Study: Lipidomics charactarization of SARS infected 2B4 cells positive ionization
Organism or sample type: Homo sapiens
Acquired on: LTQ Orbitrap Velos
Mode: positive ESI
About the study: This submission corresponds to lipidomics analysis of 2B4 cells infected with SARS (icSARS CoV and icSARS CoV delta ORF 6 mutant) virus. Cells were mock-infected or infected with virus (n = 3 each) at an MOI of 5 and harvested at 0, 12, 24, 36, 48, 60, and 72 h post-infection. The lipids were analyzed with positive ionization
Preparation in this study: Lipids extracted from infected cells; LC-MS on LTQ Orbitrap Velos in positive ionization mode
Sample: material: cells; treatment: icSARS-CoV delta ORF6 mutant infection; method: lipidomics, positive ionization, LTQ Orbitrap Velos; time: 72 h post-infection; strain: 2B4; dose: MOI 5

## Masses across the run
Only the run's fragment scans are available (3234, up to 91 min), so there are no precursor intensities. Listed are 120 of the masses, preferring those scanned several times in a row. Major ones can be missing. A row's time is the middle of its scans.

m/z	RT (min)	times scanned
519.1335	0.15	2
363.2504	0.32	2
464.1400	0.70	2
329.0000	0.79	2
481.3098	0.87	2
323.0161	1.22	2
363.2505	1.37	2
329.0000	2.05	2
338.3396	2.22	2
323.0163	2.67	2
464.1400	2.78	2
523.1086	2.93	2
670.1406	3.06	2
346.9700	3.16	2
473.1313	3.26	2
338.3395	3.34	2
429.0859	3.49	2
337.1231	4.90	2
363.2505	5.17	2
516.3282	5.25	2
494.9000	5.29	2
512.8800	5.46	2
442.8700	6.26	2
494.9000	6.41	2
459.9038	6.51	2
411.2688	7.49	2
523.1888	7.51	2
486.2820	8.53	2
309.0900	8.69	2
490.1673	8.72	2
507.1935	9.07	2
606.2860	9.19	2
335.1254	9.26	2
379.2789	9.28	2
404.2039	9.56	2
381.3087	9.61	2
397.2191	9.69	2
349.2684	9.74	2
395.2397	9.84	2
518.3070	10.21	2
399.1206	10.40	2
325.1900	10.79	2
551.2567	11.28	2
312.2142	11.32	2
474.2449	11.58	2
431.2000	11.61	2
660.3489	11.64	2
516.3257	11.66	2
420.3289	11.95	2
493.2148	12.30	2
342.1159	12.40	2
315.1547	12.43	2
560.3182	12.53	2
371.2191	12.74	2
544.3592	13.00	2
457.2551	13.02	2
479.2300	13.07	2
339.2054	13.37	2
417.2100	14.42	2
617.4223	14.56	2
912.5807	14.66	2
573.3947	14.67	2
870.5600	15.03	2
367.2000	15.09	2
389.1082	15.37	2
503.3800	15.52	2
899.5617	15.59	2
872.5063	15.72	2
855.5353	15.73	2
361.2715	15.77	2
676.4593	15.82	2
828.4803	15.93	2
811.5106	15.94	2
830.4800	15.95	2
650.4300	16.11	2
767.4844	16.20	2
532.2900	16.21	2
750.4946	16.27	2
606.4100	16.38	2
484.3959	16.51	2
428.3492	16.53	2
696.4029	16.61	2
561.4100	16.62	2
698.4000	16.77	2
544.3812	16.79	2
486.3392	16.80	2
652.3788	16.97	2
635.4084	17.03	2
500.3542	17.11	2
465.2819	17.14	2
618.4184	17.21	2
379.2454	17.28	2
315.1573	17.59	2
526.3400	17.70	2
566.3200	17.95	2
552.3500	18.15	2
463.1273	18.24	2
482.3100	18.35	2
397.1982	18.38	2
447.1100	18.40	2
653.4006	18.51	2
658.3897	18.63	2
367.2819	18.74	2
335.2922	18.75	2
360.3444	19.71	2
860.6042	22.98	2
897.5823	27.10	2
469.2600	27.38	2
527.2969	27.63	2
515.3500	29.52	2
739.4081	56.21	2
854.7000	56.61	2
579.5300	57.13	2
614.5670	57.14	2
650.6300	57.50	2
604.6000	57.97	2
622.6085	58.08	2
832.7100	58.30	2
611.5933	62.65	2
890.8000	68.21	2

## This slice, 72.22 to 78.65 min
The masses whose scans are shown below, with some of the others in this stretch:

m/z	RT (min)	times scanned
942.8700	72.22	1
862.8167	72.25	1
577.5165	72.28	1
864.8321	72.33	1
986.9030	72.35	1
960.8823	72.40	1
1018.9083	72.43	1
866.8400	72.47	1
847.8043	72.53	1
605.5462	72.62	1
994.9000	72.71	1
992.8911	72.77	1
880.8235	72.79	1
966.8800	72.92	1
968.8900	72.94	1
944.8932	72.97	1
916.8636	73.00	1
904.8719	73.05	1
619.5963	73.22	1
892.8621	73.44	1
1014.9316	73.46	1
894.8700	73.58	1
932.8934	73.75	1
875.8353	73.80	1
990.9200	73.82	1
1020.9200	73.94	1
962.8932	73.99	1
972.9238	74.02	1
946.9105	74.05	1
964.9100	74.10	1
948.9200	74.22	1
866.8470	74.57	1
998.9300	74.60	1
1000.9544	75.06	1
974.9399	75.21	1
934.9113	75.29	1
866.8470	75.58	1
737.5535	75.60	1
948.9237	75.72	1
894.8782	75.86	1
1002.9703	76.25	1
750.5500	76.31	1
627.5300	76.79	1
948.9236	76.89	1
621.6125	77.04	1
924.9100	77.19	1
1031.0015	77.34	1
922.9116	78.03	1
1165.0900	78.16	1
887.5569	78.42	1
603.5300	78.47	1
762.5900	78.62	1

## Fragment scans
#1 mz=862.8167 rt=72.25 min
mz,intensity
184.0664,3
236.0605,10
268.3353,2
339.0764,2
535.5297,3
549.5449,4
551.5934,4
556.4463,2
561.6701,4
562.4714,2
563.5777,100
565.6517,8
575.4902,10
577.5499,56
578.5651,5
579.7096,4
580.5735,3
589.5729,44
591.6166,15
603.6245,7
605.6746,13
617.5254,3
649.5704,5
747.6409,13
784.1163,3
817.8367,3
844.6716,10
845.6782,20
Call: Best ion formula, uncertain: C55H108NO5+. A better scan would help confirm this. Estimated probability 0.72.
Peak assignments: m/z 563.5777 C38H75O2+; m/z 577.5499 C38H73O3+; m/z 649.5704 C41H77O5+

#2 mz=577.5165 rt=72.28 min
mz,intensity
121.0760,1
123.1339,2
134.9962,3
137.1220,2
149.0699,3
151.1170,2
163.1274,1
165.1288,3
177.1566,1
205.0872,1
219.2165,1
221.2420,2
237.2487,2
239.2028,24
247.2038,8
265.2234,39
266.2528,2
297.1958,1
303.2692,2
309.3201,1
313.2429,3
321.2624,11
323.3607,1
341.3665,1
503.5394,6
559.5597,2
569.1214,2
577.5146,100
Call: Best ion formula, uncertain: C37H69O4+. A better scan would help confirm this.

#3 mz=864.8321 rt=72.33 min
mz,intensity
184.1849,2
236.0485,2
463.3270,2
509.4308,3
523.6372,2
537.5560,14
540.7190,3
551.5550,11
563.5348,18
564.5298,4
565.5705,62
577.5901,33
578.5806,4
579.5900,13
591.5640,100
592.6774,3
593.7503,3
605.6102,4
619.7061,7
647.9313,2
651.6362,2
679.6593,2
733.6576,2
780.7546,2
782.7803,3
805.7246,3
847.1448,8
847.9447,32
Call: Best ion formula, uncertain: C55H110NO5+. Estimated probability 0.81. Class: Glycerolipids.
Peak assignments: m/z 537.5560 C36H73O2+; m/z 563.5348 C37H71O3+; m/z 577.5901 C39H77O2+; m/z 591.5640 C39H75O3+; m/z 619.7061 C44H91+

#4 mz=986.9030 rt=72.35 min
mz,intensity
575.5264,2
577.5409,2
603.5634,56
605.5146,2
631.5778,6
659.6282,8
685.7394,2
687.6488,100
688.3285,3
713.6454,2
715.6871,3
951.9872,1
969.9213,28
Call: Best ion formula, uncertain: C63H120NO6+.
Peak assignments: m/z 603.5634 C40H75O3+; m/z 631.5778 C38H79O6+; m/z 659.6282 C44H83O3+; m/z 687.6488 C42H87O6+

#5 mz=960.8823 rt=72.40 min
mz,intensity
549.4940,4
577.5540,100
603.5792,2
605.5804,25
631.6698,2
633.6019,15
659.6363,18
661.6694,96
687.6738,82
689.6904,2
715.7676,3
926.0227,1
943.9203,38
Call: Best ion formula, uncertain: C61H118NO6+. Estimated probability 0.86.
Peak assignments: m/z 577.5540 C38H73O3+; m/z 605.5804 C40H77O3+; m/z 659.6363 C44H83O3+

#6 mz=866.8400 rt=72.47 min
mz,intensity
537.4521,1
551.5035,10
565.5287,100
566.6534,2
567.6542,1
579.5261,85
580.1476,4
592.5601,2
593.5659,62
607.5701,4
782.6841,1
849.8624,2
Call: Composition C55H112NO5+; not identified further. Some main peaks are unassigned, so the spectrum may be mixed.

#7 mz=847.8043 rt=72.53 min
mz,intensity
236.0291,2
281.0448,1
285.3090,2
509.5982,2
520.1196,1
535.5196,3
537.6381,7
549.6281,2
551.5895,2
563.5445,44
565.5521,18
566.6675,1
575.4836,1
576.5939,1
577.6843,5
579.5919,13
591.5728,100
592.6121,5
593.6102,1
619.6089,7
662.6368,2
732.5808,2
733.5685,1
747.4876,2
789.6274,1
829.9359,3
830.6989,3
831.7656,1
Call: Best ion formula, uncertain: C55H107O5+.
Peak assignments: m/z 565.5521 C37H73O3+; m/z 591.5728 C39H75O3+

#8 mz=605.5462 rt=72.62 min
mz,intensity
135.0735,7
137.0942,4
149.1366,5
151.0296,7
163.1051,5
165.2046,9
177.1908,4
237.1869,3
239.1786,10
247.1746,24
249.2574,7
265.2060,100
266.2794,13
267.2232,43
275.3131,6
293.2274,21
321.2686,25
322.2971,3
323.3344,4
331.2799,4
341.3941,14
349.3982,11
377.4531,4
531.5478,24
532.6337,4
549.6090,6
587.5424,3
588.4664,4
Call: Best ion formula, uncertain: C39H73O4+. A better scan would help confirm this.

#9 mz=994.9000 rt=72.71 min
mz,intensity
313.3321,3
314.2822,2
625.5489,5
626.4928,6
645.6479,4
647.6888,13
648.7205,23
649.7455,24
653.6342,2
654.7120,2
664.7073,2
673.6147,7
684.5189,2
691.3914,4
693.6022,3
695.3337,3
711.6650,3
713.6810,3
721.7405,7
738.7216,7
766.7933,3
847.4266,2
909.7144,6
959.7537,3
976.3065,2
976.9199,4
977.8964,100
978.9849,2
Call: Best ion formula, uncertain: C65H120NO5+. Another ion of the same compound would help confirm this. Estimated probability 0.51.
Peak assignments: m/z 625.5489 C42H73O3+; m/z 645.6479 C44H85O2+; m/z 673.6147 C44H81O4+; m/z 721.7405 C48H97O3+; m/z 977.8964 C65H117O5+ (NH3 lost)

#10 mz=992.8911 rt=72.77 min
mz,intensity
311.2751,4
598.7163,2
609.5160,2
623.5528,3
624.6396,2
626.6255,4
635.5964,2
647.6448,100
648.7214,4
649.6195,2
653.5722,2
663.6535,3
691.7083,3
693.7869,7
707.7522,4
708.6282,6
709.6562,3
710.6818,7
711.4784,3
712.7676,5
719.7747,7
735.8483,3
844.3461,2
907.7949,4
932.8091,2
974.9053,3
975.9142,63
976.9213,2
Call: Best ion formula, uncertain: C65H118NO5+.
Peak assignments: m/z 311.2751 C23H35+; m/z 626.6255 C43H80NO+; m/z 647.6448 C47H83+; m/z 708.6282 C47H82NO3+; m/z 710.6818 C48H88NO2+; m/z 712.7676 C50H98N+

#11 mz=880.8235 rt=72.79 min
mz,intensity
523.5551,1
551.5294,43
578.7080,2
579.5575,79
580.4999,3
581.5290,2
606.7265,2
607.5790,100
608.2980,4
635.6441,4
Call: Composition C55H110NO6+; not identified further. Estimated probability 0.92. Class: Glycerolipids.

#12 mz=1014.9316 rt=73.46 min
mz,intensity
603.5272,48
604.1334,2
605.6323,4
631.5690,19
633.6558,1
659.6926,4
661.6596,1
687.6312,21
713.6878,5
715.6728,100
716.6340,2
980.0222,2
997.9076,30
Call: Best ion formula, uncertain: C65H124NO6+.
Peak assignments: m/z 603.5272 C39H71O4+; m/z 631.5690 C41H75O4+; m/z 687.6312 C45H83O4+; m/z 715.6728 C44H91O6+; m/z 997.9076 C65H121O6+ (NH3 lost)

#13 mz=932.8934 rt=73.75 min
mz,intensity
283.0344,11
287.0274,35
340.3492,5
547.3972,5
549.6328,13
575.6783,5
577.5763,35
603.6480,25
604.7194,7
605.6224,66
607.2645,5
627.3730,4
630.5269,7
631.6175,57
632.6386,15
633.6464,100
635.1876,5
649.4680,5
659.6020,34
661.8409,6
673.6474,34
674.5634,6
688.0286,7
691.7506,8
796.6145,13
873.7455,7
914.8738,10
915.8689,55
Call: Likely formula C60H117NO5 ([M+H]+, ion C60H118NO5+). Estimated probability 0.75.
Peak assignments: m/z 549.6328 C39H81+; m/z 603.6480 C42H83O+; m/z 605.6224 C41H81O2+; m/z 632.6386 C42H82NO2+; m/z 633.6464 C43H85O2+; m/z 673.6474 C45H85O3+; m/z 915.8689 C60H115O5+ (NH3 lost)
Ranked candidates for C60H117NO5 [M+H]+: 0.08 CCCCCCCCC=CCCCCCCCC(=O)OCCCCCCCCCCCCCCCCCCCCCCC(=O)NC(CO)C(O)CCCCCCCCCCCCCCCC; 0.07 CCCCCCCCC=CCCCCCCCC(=O)OCCCCCCCCCCCCCCCCCCCC(=O)NC(CO)C(O)CCCCCCCCCCCCCCCCCCC; 0.06 CCCCCCCCC=CCCCCCCCC(=O)OCCCCCCCCCCCCC(=O)NC(CO)C(O)CCCCCCCCCCCCCCCCCCCCCCCCCC; 0.06 CCCCCCCCC=CCCCCCCCC(=O)OCCCCCCCCCCCCCCCCCCCCCCCCCCCC(=O)NC(CO)C(O)CCCCCCCCCCC; 0.06 CCCCCCCCC=CCCCCCCCC(=O)OCCCCCCCCCCCCCCCCC(=O)NC(CO)C(O)CCCCCCCCCCCCCCCCCCCCCC; 0.67 not listed

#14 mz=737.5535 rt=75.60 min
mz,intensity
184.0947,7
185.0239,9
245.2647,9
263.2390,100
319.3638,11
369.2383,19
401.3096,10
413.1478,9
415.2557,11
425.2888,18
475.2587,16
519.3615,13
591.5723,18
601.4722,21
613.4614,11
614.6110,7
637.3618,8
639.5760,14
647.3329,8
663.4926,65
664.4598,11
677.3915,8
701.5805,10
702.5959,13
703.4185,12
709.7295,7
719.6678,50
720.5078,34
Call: Mass differences fit HCl to 701.5805, H3PO4 to 639.5760. Formula: undetermined. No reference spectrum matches.

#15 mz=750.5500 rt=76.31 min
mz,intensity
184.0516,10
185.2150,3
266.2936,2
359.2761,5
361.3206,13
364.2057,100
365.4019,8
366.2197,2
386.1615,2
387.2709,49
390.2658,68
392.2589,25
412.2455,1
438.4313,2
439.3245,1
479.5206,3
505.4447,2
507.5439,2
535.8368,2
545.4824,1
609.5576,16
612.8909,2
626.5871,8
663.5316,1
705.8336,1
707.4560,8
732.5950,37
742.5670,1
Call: Tentative formulas, best first: C43H76NO9+, score 0.12. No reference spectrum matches.

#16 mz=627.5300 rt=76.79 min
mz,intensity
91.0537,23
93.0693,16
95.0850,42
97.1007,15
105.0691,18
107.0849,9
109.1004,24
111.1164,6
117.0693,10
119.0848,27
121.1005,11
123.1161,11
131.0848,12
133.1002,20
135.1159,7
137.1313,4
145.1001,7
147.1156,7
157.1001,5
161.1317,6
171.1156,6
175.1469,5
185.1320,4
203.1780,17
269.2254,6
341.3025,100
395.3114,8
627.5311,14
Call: Best ion formula, uncertain: C41H71O4+.
Peak assignments: m/z 91.0537 C7H7+; m/z 93.0693 C7H9+; m/z 95.0850 C7H11+; m/z 97.1007 C7H13+; m/z 105.0691 C8H9+; m/z 107.0849 C8H11+; m/z 109.1004 C8H13+; m/z 111.1164 C8H15+; m/z 117.0693 C9H9+; m/z 119.0848 C9H11+; m/z 121.1005 C9H13+; m/z 123.1161 C9H15+; m/z 131.0848 C10H11+; m/z 133.1002 C10H13+; m/z 135.1159 C10H15+; m/z 137.1313 C10H17+; m/z 145.1001 C11H13+; m/z 147.1156 C11H15+; m/z 157.1001 C12H13+; m/z 161.1317 C12H17+; m/z 171.1156 C13H15+; m/z 175.1469 C13H19+; m/z 185.1320 C14H17+; m/z 203.1780 C15H23+; m/z 269.2254 C20H29+; m/z 341.3025 C21H41O3+; m/z 395.3114 C24H43O4+; m/z 627.5311 C41H71O4+ (precursor)

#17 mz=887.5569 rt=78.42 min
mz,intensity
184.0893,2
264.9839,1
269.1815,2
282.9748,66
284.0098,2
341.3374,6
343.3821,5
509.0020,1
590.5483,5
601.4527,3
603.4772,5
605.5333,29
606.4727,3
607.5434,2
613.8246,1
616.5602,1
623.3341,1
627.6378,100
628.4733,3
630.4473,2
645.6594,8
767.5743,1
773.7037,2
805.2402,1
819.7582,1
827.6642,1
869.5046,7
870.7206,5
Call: Likely the lipid PI 38:4 (C47H83O13P, [M+H]+). A better scan would help confirm this. Estimated probability 0.78.
Peak assignments: m/z 341.3374 C22H45O2+

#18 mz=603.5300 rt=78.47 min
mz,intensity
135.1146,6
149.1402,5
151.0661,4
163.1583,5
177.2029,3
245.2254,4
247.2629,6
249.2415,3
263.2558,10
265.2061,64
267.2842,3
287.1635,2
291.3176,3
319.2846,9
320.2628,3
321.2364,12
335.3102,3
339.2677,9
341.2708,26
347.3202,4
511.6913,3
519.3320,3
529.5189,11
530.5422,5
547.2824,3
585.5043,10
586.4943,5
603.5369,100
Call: Composition C39H71O4+; not identified further. A better scan would help confirm this.

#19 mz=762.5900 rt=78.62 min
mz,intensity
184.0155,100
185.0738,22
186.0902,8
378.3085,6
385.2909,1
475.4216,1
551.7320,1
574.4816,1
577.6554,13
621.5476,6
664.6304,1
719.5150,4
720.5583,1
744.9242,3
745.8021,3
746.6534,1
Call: Best ion formula, uncertain: C42H85NO8P+. A better scan would help confirm this. Estimated probability 0.54.
Peak assignments: m/z 184.0155 C7H7NO3P+; m/z 378.3085 C20H45NO3P+; m/z 577.6554 C41H85+ (CNO8P lost); m/z 621.5476 C39H73O5+

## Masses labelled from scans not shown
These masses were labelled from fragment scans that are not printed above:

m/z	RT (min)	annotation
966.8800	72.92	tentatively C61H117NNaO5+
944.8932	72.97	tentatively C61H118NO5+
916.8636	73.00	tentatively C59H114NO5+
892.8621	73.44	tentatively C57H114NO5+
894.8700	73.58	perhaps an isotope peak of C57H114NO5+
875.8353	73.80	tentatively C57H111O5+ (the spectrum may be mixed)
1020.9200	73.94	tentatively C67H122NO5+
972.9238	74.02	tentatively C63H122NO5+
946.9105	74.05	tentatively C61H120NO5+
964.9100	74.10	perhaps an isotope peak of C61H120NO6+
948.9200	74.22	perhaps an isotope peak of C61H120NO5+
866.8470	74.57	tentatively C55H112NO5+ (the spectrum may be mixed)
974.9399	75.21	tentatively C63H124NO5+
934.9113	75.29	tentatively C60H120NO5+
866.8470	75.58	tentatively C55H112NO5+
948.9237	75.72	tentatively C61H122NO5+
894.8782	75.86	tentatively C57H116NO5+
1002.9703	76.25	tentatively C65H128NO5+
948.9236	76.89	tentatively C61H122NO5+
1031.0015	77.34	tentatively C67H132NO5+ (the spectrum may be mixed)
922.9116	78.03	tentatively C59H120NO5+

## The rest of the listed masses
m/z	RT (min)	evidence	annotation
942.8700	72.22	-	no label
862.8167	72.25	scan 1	tentatively C55H108NO5+
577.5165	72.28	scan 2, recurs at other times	tentatively C37H69O4+ (perhaps background, or a peak's tail)
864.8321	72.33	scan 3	tentatively C55H110NO5+
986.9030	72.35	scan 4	tentatively C63H120NO6+
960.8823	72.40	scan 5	tentatively C61H118NO6+
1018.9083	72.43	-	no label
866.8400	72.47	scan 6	probably C55H112NO5+ (the spectrum may be mixed)
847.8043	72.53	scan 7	tentatively C55H107O5+
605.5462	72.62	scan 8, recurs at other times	tentatively C39H73O4+ (perhaps background, or a peak's tail)
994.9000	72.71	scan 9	tentatively C65H120NO5+
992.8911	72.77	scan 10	tentatively C65H118NO5+
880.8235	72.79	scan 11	C55H110NO6+
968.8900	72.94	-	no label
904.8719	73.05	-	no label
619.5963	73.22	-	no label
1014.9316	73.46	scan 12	tentatively C65H124NO6+
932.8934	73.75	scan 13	probably C60H117NO5 [M+H]+
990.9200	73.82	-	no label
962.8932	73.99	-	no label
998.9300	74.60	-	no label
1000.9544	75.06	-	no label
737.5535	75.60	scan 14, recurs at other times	no label (perhaps background, or a peak's tail)
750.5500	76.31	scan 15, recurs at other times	no label (perhaps background, or a peak's tail)
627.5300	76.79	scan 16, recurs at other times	tentatively C41H71O4+ (perhaps background, or a peak's tail)
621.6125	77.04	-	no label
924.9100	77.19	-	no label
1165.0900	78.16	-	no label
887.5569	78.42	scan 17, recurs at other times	likely PI 38:4, C47H83O13P [M+H]+ (perhaps background, or a peak's tail)
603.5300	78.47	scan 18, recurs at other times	probably C39H71O4+ (perhaps background, or a peak's tail)
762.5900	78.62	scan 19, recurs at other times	tentatively C42H85NO8P+ (perhaps background, or a peak's tail)